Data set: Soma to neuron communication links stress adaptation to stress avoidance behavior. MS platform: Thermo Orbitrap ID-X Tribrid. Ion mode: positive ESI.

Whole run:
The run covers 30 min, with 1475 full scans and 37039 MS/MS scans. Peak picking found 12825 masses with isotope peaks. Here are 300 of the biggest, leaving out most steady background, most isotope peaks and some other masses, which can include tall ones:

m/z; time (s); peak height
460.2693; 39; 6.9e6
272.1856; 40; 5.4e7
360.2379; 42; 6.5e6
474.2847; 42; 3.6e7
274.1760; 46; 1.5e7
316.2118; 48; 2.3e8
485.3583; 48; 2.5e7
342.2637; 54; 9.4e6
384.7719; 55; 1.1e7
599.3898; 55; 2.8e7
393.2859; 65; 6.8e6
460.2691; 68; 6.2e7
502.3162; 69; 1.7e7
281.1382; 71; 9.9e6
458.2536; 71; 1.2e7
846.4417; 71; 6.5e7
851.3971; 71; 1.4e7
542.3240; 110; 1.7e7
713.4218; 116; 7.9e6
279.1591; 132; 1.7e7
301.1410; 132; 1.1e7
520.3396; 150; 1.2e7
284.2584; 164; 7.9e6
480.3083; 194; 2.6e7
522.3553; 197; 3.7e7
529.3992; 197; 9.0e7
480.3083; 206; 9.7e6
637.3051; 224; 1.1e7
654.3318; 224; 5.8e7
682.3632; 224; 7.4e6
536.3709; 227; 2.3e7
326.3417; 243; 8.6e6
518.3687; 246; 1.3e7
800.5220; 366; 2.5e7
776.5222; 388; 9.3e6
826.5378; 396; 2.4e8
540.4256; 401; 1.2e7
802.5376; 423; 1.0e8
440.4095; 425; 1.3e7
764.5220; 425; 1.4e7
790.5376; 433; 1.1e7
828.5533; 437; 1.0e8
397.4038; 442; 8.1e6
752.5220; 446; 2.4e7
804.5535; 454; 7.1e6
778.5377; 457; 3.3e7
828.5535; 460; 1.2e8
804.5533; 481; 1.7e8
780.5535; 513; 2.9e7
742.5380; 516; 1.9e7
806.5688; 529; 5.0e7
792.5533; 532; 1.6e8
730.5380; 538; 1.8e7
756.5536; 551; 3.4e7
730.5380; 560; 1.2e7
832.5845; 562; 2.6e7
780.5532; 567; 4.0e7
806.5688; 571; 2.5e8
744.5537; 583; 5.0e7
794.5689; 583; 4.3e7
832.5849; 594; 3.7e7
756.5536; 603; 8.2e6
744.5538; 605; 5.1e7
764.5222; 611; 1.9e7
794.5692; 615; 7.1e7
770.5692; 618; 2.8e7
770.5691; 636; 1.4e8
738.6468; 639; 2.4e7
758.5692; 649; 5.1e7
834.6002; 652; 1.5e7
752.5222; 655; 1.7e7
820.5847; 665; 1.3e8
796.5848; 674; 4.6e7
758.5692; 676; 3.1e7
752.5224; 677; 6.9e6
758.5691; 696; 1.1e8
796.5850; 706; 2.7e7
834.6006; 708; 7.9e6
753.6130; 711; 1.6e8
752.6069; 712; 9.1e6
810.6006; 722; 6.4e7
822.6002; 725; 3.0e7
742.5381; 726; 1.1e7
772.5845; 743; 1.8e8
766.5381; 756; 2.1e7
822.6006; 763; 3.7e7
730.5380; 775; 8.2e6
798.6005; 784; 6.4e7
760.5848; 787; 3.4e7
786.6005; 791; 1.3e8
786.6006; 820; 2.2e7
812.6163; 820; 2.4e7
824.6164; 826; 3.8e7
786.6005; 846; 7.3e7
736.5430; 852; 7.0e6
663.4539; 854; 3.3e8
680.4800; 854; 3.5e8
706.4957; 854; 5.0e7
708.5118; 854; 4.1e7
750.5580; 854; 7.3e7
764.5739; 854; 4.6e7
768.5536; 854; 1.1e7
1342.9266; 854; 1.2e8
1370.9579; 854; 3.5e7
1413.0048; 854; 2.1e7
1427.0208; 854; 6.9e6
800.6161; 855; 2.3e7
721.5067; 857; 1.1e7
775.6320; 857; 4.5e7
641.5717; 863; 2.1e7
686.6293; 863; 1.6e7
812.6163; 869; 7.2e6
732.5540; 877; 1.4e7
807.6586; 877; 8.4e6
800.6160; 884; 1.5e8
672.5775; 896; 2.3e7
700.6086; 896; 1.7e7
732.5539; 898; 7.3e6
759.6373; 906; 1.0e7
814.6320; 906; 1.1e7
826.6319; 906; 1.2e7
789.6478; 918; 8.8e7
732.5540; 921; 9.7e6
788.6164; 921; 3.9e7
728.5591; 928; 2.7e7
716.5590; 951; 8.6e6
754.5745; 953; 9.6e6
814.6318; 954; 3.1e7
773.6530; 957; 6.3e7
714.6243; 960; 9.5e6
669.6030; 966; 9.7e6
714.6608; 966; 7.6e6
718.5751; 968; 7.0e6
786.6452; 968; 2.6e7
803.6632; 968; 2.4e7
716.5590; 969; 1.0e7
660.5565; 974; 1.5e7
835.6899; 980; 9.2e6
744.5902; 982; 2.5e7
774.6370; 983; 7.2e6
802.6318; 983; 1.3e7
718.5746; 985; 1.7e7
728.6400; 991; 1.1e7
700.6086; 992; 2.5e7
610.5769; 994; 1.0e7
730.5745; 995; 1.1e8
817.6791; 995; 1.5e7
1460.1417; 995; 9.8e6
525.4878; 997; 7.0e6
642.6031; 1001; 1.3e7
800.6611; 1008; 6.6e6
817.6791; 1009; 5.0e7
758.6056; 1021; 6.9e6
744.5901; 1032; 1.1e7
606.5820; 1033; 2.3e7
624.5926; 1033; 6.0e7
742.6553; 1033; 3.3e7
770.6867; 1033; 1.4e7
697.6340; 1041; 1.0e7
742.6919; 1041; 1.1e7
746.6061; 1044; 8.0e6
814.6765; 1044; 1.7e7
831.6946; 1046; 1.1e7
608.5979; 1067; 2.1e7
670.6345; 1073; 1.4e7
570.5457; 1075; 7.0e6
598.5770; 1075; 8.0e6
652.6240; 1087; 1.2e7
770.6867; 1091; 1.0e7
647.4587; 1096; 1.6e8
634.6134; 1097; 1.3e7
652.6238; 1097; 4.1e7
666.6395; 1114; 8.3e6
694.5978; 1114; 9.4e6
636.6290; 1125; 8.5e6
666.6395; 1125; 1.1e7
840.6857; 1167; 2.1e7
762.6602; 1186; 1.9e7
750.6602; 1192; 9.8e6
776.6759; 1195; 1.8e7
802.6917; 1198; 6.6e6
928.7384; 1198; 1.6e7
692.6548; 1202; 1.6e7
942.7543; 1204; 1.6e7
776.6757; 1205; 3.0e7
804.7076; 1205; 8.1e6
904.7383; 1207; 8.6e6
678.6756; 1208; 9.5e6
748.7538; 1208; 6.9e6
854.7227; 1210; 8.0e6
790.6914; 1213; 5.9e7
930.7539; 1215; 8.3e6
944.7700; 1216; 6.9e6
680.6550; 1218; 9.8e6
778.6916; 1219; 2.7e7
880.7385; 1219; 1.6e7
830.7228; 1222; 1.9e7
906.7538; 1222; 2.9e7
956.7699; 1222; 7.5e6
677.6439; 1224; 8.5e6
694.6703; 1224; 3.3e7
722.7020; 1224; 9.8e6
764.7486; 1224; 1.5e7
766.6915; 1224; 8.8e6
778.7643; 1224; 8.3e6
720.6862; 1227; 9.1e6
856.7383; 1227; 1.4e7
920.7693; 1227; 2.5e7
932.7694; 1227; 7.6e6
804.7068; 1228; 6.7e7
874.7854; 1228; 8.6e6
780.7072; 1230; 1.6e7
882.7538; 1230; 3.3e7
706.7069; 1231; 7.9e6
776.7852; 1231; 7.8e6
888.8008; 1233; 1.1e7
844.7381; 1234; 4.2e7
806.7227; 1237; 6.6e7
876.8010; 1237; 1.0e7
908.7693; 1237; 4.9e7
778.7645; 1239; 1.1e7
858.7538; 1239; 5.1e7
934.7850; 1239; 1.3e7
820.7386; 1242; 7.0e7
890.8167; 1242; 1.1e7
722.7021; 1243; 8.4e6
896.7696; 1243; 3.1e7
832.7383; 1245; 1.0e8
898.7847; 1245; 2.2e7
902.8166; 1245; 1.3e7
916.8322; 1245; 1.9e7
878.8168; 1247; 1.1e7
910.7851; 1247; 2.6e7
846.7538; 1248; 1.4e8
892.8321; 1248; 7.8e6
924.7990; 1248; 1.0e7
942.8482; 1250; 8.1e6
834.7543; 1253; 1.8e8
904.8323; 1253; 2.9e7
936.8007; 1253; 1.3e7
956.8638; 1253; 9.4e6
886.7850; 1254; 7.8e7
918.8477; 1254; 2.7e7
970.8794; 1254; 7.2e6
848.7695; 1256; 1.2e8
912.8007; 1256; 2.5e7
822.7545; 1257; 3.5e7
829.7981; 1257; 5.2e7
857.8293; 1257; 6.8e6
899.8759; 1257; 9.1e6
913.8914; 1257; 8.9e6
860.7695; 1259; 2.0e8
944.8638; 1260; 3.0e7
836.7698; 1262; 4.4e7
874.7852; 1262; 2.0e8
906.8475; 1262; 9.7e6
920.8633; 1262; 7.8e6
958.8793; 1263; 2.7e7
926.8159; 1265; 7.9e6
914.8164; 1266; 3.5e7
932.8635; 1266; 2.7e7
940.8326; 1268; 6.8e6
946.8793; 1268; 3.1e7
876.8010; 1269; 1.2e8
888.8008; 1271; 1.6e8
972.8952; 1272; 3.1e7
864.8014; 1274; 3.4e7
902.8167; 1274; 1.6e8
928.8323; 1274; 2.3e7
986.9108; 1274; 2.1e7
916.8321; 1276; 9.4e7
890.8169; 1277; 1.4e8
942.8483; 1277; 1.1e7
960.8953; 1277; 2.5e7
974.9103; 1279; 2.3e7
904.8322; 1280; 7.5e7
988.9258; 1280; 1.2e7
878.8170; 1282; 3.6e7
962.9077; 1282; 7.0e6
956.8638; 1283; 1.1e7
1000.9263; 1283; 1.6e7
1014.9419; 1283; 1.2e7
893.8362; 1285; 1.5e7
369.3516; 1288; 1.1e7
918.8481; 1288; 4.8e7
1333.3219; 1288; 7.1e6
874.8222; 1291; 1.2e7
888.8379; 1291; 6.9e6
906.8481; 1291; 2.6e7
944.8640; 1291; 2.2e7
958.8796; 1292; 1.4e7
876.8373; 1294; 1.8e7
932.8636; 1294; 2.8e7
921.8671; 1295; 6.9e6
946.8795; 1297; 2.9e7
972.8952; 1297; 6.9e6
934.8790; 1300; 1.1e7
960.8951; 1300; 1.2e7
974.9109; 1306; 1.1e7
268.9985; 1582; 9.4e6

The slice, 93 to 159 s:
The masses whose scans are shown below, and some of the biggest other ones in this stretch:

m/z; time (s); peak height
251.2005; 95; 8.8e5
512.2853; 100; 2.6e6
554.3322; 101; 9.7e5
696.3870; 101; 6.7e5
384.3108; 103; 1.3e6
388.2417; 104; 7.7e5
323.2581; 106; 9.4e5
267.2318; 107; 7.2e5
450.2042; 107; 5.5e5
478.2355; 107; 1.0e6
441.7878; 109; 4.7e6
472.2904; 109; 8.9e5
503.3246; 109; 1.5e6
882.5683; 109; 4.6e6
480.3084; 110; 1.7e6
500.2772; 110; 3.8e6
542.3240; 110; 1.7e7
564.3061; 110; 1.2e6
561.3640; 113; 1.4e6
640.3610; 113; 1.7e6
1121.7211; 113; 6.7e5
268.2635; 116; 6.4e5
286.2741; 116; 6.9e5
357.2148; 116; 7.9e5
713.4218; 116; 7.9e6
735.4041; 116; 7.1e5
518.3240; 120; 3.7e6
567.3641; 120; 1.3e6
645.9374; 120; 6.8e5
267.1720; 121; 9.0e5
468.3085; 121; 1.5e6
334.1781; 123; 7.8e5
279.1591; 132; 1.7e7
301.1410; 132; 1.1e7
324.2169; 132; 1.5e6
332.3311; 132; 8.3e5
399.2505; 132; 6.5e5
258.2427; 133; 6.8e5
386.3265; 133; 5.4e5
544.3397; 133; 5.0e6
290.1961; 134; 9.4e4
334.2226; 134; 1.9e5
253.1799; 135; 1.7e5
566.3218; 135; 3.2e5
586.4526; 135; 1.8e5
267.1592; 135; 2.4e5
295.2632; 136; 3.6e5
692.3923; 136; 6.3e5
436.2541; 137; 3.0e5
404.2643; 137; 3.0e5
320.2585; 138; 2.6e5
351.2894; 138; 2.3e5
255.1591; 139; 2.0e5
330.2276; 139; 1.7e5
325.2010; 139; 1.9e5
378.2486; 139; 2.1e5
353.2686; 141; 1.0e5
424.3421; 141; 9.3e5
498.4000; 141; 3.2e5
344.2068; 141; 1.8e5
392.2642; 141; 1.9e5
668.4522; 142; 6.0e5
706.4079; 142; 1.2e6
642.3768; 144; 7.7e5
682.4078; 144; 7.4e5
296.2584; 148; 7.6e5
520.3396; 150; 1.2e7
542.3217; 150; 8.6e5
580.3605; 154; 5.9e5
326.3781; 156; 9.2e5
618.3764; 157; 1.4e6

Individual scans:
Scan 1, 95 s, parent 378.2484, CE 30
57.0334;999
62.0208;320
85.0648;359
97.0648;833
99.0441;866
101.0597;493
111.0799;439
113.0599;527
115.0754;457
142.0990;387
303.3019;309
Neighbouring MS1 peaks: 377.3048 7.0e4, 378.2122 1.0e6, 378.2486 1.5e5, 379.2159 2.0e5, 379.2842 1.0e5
Ion formula C18H36NO7+; adduct and structure open.
Peak formulas, by exact mass: 57.0334 C3H5O+ | 85.0648 C5H9O+ | 97.0648 C6H9O+ | 99.0441 C5H7O2+ | 101.0597 C5H9O2+ | 111.0799 C7H11O+ | 113.0599 C6H9O2+ | 115.0754 C6H11O2+

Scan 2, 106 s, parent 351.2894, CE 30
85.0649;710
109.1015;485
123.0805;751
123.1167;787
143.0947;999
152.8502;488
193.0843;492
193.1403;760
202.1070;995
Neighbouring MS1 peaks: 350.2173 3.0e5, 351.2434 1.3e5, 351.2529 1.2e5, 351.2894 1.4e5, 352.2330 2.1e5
Tentative composition C22H39O3+. A better scan would help confirm this. Some main peaks are unassigned, so the spectrum may be mixed. The spectrum may be mixed.

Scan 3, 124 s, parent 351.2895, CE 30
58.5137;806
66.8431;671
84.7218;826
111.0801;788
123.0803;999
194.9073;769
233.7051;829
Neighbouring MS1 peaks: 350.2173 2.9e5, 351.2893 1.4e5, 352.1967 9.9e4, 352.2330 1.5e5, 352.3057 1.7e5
Tentative composition C22H39O3+. A better scan would help confirm this. Some main peaks are unassigned, so the spectrum may be mixed. The spectrum may be mixed.

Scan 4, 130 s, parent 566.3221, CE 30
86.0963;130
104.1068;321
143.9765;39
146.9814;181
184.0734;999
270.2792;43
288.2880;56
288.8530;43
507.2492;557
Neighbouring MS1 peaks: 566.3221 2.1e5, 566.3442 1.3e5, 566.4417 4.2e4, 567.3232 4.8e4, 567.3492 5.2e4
Ion formula C28H50NNaO7P+; adduct and structure open. Class: Glycerophospholipids.
Peak formulas, by exact mass: 86.0963 C5H12N+ | 104.1068 C5H14NO+ | 146.9814 C2H5NaO4P+ | 270.2792 C17H36NO+

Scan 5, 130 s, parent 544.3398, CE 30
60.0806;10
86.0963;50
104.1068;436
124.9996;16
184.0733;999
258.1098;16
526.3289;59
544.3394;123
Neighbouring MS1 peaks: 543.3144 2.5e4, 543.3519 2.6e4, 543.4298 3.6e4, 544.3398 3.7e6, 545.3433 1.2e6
LPC 20:4, C28H50NO7P, [M+H]+; lysophosphatidylcholine by its class-specific fragments. The chain is known only by its carbons and double bonds.
Peak formulas, by exact mass: 86.0963 C5H12N+ | 104.1068 C5H14NO+ | 184.0733 C5H15NO4P+ | 526.3289 C28H49NO6P+ loss of H2O | 544.3394 precursor

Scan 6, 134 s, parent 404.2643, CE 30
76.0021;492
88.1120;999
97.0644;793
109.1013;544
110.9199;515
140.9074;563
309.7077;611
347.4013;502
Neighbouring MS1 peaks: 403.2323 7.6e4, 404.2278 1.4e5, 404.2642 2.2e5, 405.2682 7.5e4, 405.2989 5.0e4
Tentative composition C20H38NO7+. A better scan would help confirm this. The spectrum may be mixed.
Peak formulas, by exact mass: 76.0021 CH2NO3+ | 88.1120 C5H14N+ | 97.0644 C6H9O+ | 109.1013 C8H13+

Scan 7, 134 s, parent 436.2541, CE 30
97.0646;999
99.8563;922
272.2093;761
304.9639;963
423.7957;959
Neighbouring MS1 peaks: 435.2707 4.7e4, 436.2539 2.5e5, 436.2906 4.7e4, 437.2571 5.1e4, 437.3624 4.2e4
Tentative composition C20H38NO9+. This ion alone may not settle the call. Some main peaks are unassigned, so the spectrum may be mixed.

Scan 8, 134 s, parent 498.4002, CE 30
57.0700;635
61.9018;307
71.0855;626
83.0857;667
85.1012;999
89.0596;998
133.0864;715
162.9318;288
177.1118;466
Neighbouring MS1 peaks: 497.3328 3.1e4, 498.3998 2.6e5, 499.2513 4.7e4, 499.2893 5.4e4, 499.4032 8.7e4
C25H56NO8+; most likely C25H52O8 as [M+NH4]+. No structure assigned. Class: Organooxygen compounds.
Structure candidates for C25H52O8 [M+NH4]+, most likely first: 0.46 CCCCCCCCCCCOCCOCCOCCOCCOCCOCCOCCO | 0.54 none of these
Peak formulas, by exact mass: 57.0700 C4H9+ | 71.0855 C5H11+ | 83.0857 C6H11+ | 85.1012 C6H13+ | 89.0596 C4H9O2+ | 133.0864 C6H13O3+ | 177.1118 C8H17O4+

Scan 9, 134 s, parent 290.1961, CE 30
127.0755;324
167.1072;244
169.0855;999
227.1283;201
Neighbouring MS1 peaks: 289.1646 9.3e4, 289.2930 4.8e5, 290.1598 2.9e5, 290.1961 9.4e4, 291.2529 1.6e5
Tentative composition C14H28NO5+. A better scan would help confirm this. Some main peaks are unassigned, so the spectrum may be mixed. The spectrum may be mixed.

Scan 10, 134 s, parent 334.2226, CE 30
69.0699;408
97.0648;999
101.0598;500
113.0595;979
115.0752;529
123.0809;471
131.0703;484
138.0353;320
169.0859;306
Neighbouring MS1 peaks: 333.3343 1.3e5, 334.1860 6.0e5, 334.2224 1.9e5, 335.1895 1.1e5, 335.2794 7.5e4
C16H32NO6+; most likely C16H28O6 as [M+NH4]+. No structure assigned. The spectrum may be mixed.
Peak formulas, by exact mass: 69.0699 C5H9+ | 97.0648 C6H9O+ | 101.0598 C5H9O2+ | 113.0595 C6H9O2+ | 115.0752 C6H11O2+ | 123.0809 C8H11O+ | 131.0703 C6H11O3+ | 169.0859 C9H13O3+

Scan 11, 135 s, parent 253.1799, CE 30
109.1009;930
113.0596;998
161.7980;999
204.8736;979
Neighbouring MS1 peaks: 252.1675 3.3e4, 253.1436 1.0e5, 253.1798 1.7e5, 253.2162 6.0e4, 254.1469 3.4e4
Tentative composition C15H25O3+. Some main peaks are unassigned, so the spectrum may be mixed. The spectrum may be mixed.

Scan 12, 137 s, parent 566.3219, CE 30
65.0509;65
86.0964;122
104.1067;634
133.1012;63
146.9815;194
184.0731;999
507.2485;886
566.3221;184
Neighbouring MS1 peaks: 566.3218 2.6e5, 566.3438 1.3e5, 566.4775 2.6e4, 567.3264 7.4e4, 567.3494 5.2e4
Comes out with scan 5, and the two masses fit one molecule, C28H50NO7P, as [M+H]+ there and [M+Na]+ here. That would make the ion C28H50NNaO7P+.
Peak formulas, by exact mass: 86.0964 C5H12N+ | 104.1067 C5H14NO+ | 133.1012 C10H13+ | 146.9815 C2H5NaO4P+ | 507.2485 C25H41NaO7P+ loss of C3H9N | 566.3221 precursor

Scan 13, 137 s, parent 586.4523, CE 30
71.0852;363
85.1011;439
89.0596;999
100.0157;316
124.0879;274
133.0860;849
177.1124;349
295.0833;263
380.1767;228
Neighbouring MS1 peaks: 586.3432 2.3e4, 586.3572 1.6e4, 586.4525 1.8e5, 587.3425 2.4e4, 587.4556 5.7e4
C29H64NO10+; most likely C29H60O10 as [M+NH4]+. No structure assigned. Class: Organooxygen compounds.
Structure candidates for C29H60O10 [M+NH4]+, most likely first: 0.50 CCCCCCCCCCCOCCOCCOCCOCCOCCOCCOCCOCCOCCO | 0.50 none of these
Peak formulas, by exact mass: 71.0852 C5H11+ | 85.1011 C6H13+ | 89.0596 C4H9O2+ | 133.0860 C6H13O3+ | 177.1124 C8H17O4+

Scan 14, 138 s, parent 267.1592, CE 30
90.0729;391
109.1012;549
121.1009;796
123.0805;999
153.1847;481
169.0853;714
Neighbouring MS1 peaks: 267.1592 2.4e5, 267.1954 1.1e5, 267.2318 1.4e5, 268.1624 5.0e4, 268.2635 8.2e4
Ion formula C15H23O4+; adduct and structure open.
Peak formulas, by exact mass: 109.1012 C8H13+ loss of C7H10O4 | 121.1009 C9H13+ loss of C6H10O4 | 123.0805 C8H11O+ loss of C7H12O3 | 169.0853 C9H13O3+ loss of C6H10O

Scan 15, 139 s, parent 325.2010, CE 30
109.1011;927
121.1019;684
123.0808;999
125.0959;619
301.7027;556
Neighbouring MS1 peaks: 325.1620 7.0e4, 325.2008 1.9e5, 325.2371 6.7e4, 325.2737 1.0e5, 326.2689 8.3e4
Ion formula C18H29O5+; adduct and structure open.
Peak formulas, by exact mass: 109.1011 C8H13+ | 121.1019 C9H13+ | 123.0808 C8H11O+ | 125.0959 C8H13O+

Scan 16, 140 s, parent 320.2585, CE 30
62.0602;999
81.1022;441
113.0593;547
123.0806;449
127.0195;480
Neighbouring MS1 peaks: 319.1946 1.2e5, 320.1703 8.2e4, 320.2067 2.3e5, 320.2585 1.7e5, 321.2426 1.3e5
Ion formula C20H34NO2+; adduct and structure open.
Peak formulas, by exact mass: 62.0602 C2H8NO+ | 113.0593 C6H9O2+ | 123.0806 C8H11O+ loss of C12H23NO

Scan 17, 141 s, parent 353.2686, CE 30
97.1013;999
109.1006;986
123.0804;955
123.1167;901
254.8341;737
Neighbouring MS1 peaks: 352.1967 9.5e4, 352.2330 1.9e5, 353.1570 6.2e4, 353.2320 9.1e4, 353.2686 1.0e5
Ion formula C21H37O4+; adduct and structure open.
Structure candidates for C21H36O4 [M+H]+, most likely first: 0.09 CCC=CC(CC)CC(C)=CC1(CC)CC(CC)C(CC(=O)O)OO1 | 0.04 CCC=CC(CC)CC(C)CC1(CC)C=C(CC)C(CC(=O)O)OO1 | 0.87 none of these
Peak formulas, by exact mass: 97.1013 C7H13+ | 109.1006 C8H13+ | 123.0804 C8H11O+ | 123.1167 C9H15+

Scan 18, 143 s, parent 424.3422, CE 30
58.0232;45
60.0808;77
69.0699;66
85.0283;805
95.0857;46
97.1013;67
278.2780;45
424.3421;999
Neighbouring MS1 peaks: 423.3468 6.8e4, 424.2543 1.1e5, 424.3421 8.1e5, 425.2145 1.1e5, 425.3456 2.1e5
Ion formula C25H46NO4+; adduct and structure open. Class: Fatty Acyls.
Peak formulas, by exact mass: 60.0808 C3H10N+ | 69.0699 C5H9+ | 85.0283 C4H5O2+ | 95.0857 C7H11+ | 97.1013 C7H13+ | 424.3421 precursor

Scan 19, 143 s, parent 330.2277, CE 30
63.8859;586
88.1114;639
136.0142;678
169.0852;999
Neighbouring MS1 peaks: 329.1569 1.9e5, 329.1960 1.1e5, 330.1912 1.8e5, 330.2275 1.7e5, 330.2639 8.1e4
Tentative composition C17H32NO5+. The spectrum may be mixed.
Peak formulas, by exact mass: 88.1114 C5H14N+ | 169.0852 C9H13O3+ loss of C8H19NO2

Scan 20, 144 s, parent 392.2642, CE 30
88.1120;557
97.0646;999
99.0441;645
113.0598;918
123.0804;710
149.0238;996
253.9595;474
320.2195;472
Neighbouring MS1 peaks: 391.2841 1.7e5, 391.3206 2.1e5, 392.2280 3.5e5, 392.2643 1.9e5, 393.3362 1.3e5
Tentative composition C19H38NO7+. The spectrum may be mixed.
Peak formulas, by exact mass: 88.1120 C5H14N+ | 97.0646 C6H9O+ | 99.0441 C5H7O2+ | 113.0598 C6H9O2+ | 123.0804 C8H11O+ | 149.0238 C8H5O3+

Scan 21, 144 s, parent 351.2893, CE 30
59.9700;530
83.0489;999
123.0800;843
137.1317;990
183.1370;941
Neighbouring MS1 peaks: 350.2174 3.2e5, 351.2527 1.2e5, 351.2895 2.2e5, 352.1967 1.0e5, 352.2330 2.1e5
Tentative composition C22H39O3+. A better scan would help confirm this. The spectrum may be mixed.
Peak formulas, by exact mass: 83.0489 C5H7O+ | 123.0800 C8H11O+ | 137.1317 C10H17+ | 183.1370 C11H19O2+ loss of C11H20O

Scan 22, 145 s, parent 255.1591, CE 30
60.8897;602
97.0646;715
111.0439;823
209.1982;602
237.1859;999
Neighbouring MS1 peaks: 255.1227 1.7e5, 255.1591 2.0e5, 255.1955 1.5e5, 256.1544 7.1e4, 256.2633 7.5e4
Tentative composition C14H23O4+. A better scan would help confirm this. Some main peaks are unassigned, so the spectrum may be mixed. The spectrum may be mixed.

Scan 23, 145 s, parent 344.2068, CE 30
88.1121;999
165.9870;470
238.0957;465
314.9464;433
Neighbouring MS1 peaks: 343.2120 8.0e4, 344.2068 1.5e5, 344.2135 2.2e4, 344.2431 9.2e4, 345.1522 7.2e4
Tentative composition C17H30NO6+. This ion alone may not settle the call. Some main peaks are unassigned, so the spectrum may be mixed. The spectrum may be mixed.

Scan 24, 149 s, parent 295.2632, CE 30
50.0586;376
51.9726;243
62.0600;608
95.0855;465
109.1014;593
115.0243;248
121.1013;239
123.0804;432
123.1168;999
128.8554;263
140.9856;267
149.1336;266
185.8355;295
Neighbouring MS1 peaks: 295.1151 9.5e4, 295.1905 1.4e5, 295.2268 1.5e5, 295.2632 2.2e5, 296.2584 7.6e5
Tentative composition C19H35O2+. A better scan would help confirm this. The spectrum may be mixed.
Peak formulas, by exact mass: 95.0855 C7H11+ | 109.1014 C8H13+ loss of C11H22O2 | 121.1013 C9H13+ loss of C10H22O2 | 123.0804 C8H11O+ loss of C11H24O | 123.1168 C9H15+ loss of C10H20O2

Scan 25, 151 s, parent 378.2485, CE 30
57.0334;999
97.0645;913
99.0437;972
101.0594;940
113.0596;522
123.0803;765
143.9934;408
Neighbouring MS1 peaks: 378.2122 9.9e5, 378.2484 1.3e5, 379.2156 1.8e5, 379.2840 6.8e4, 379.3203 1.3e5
Ion formula C18H36NO7+; adduct and structure open.
Peak formulas, by exact mass: 57.0334 C3H5O+ | 97.0645 C6H9O+ | 99.0437 C5H7O2+ | 101.0594 C5H9O2+ | 113.0596 C6H9O2+ | 123.0803 C8H11O+

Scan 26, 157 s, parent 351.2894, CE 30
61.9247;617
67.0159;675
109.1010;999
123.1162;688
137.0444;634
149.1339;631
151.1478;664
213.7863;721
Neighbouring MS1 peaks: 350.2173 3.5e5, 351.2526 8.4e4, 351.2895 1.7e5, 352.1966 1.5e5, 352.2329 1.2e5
Tentative composition C22H39O3+. The spectrum may be mixed.

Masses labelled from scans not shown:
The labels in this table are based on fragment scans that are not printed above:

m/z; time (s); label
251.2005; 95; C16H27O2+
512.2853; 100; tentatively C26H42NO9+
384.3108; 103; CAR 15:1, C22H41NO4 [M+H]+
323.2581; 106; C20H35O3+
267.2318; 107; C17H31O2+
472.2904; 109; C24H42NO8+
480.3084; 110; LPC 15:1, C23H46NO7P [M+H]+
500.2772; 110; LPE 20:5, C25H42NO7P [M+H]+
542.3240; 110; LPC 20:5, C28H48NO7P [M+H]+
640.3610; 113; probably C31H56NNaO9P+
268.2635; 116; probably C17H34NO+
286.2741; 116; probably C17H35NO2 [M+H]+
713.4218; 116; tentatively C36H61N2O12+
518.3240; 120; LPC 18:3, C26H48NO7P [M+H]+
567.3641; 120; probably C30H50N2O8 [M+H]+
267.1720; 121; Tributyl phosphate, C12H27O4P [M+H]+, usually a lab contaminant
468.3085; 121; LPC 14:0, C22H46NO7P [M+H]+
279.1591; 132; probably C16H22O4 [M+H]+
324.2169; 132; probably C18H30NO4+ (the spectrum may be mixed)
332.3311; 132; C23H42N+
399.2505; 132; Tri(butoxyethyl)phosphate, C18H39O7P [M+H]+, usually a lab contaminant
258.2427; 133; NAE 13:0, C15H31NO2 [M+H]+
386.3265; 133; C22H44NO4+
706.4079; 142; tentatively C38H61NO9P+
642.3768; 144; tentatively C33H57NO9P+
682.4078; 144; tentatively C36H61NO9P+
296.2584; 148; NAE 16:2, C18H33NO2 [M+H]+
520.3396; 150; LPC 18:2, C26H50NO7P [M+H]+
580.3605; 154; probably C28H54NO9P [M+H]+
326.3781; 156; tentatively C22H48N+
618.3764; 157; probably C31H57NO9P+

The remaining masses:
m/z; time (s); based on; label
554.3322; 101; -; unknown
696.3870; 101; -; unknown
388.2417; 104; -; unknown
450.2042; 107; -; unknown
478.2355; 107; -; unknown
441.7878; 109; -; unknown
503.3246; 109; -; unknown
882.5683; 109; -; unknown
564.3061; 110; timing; probably [M+Na]+ of the molecule that gives 542.3240 (LPC 20:5)
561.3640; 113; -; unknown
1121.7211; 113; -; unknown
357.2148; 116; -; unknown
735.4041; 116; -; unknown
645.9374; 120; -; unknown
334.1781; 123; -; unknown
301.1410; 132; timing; probably [M+Na]+ of the molecule that gives 279.1591 (C16H22O4)
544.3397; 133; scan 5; LPC 20:4, C28H50NO7P [M+H]+
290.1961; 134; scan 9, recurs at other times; tentatively C14H28NO5+ (the spectrum may be mixed) (perhaps background, or a peak's tail)
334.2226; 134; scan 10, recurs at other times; probably C16H28O6 [M+NH4]+ (the spectrum may be mixed) (perhaps background, or a peak's tail)
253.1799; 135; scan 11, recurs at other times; tentatively C15H25O3+ (the spectrum may be mixed) (perhaps background, or a peak's tail)
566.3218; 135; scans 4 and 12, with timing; probably [M+Na]+ of the molecule that gives 544.3397 (LPC 20:4)
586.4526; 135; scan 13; probably C29H60O10 [M+NH4]+
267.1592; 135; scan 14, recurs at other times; C15H23O4+ (perhaps background, or a peak's tail)
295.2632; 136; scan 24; tentatively C19H35O2+ (the spectrum may be mixed)
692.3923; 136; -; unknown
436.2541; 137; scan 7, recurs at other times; tentatively C20H38NO9+ (the spectrum may be mixed) (perhaps background, or a peak's tail)
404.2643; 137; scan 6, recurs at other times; tentatively C20H38NO7+ (the spectrum may be mixed) (perhaps background, or a peak's tail)
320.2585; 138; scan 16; C20H34NO2+
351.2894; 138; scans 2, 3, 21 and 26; tentatively C22H39O3+ (the spectrum may be mixed)
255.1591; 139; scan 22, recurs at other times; tentatively C14H23O4+ (the spectrum may be mixed) (perhaps background, or a peak's tail)
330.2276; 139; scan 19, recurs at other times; tentatively C17H32NO5+ (the spectrum may be mixed) (perhaps background, or a peak's tail)
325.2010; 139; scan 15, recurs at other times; C18H29O5+ (perhaps background, or a peak's tail)
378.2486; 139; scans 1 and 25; C18H36NO7+
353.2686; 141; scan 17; C21H37O4+
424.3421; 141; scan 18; C25H46NO4+
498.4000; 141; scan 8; probably C25H52O8 [M+NH4]+
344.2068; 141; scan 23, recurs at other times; tentatively C17H30NO6+ (the spectrum may be mixed) (perhaps background, or a peak's tail)
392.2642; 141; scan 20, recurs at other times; tentatively C19H38NO7+ (the spectrum may be mixed) (perhaps background, or a peak's tail)
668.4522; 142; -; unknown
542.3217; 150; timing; probably [M+Na]+ of the molecule that gives 520.3396 (LPC 18:2)

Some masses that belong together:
- At 110 s, 2 masses probably come from one molecule, LPC 20:5 (C28H48NO7P): 542.3240 [M+H]+ and 564.3061 [M+Na]+.
- At 132 s, 2 masses probably come from one molecule, C16H22O4: 279.1591 [M+H]+ and 301.1410 [M+Na]+.
- At 133 s, 2 masses probably come from one molecule, LPC 20:4 (C28H50NO7P): 544.3397 [M+H]+ and 566.3218 [M+Na]+.
- At 150 s, 2 masses probably come from one molecule, LPC 18:2 (C26H50NO7P): 520.3396 [M+H]+ and 542.3217 [M+Na]+.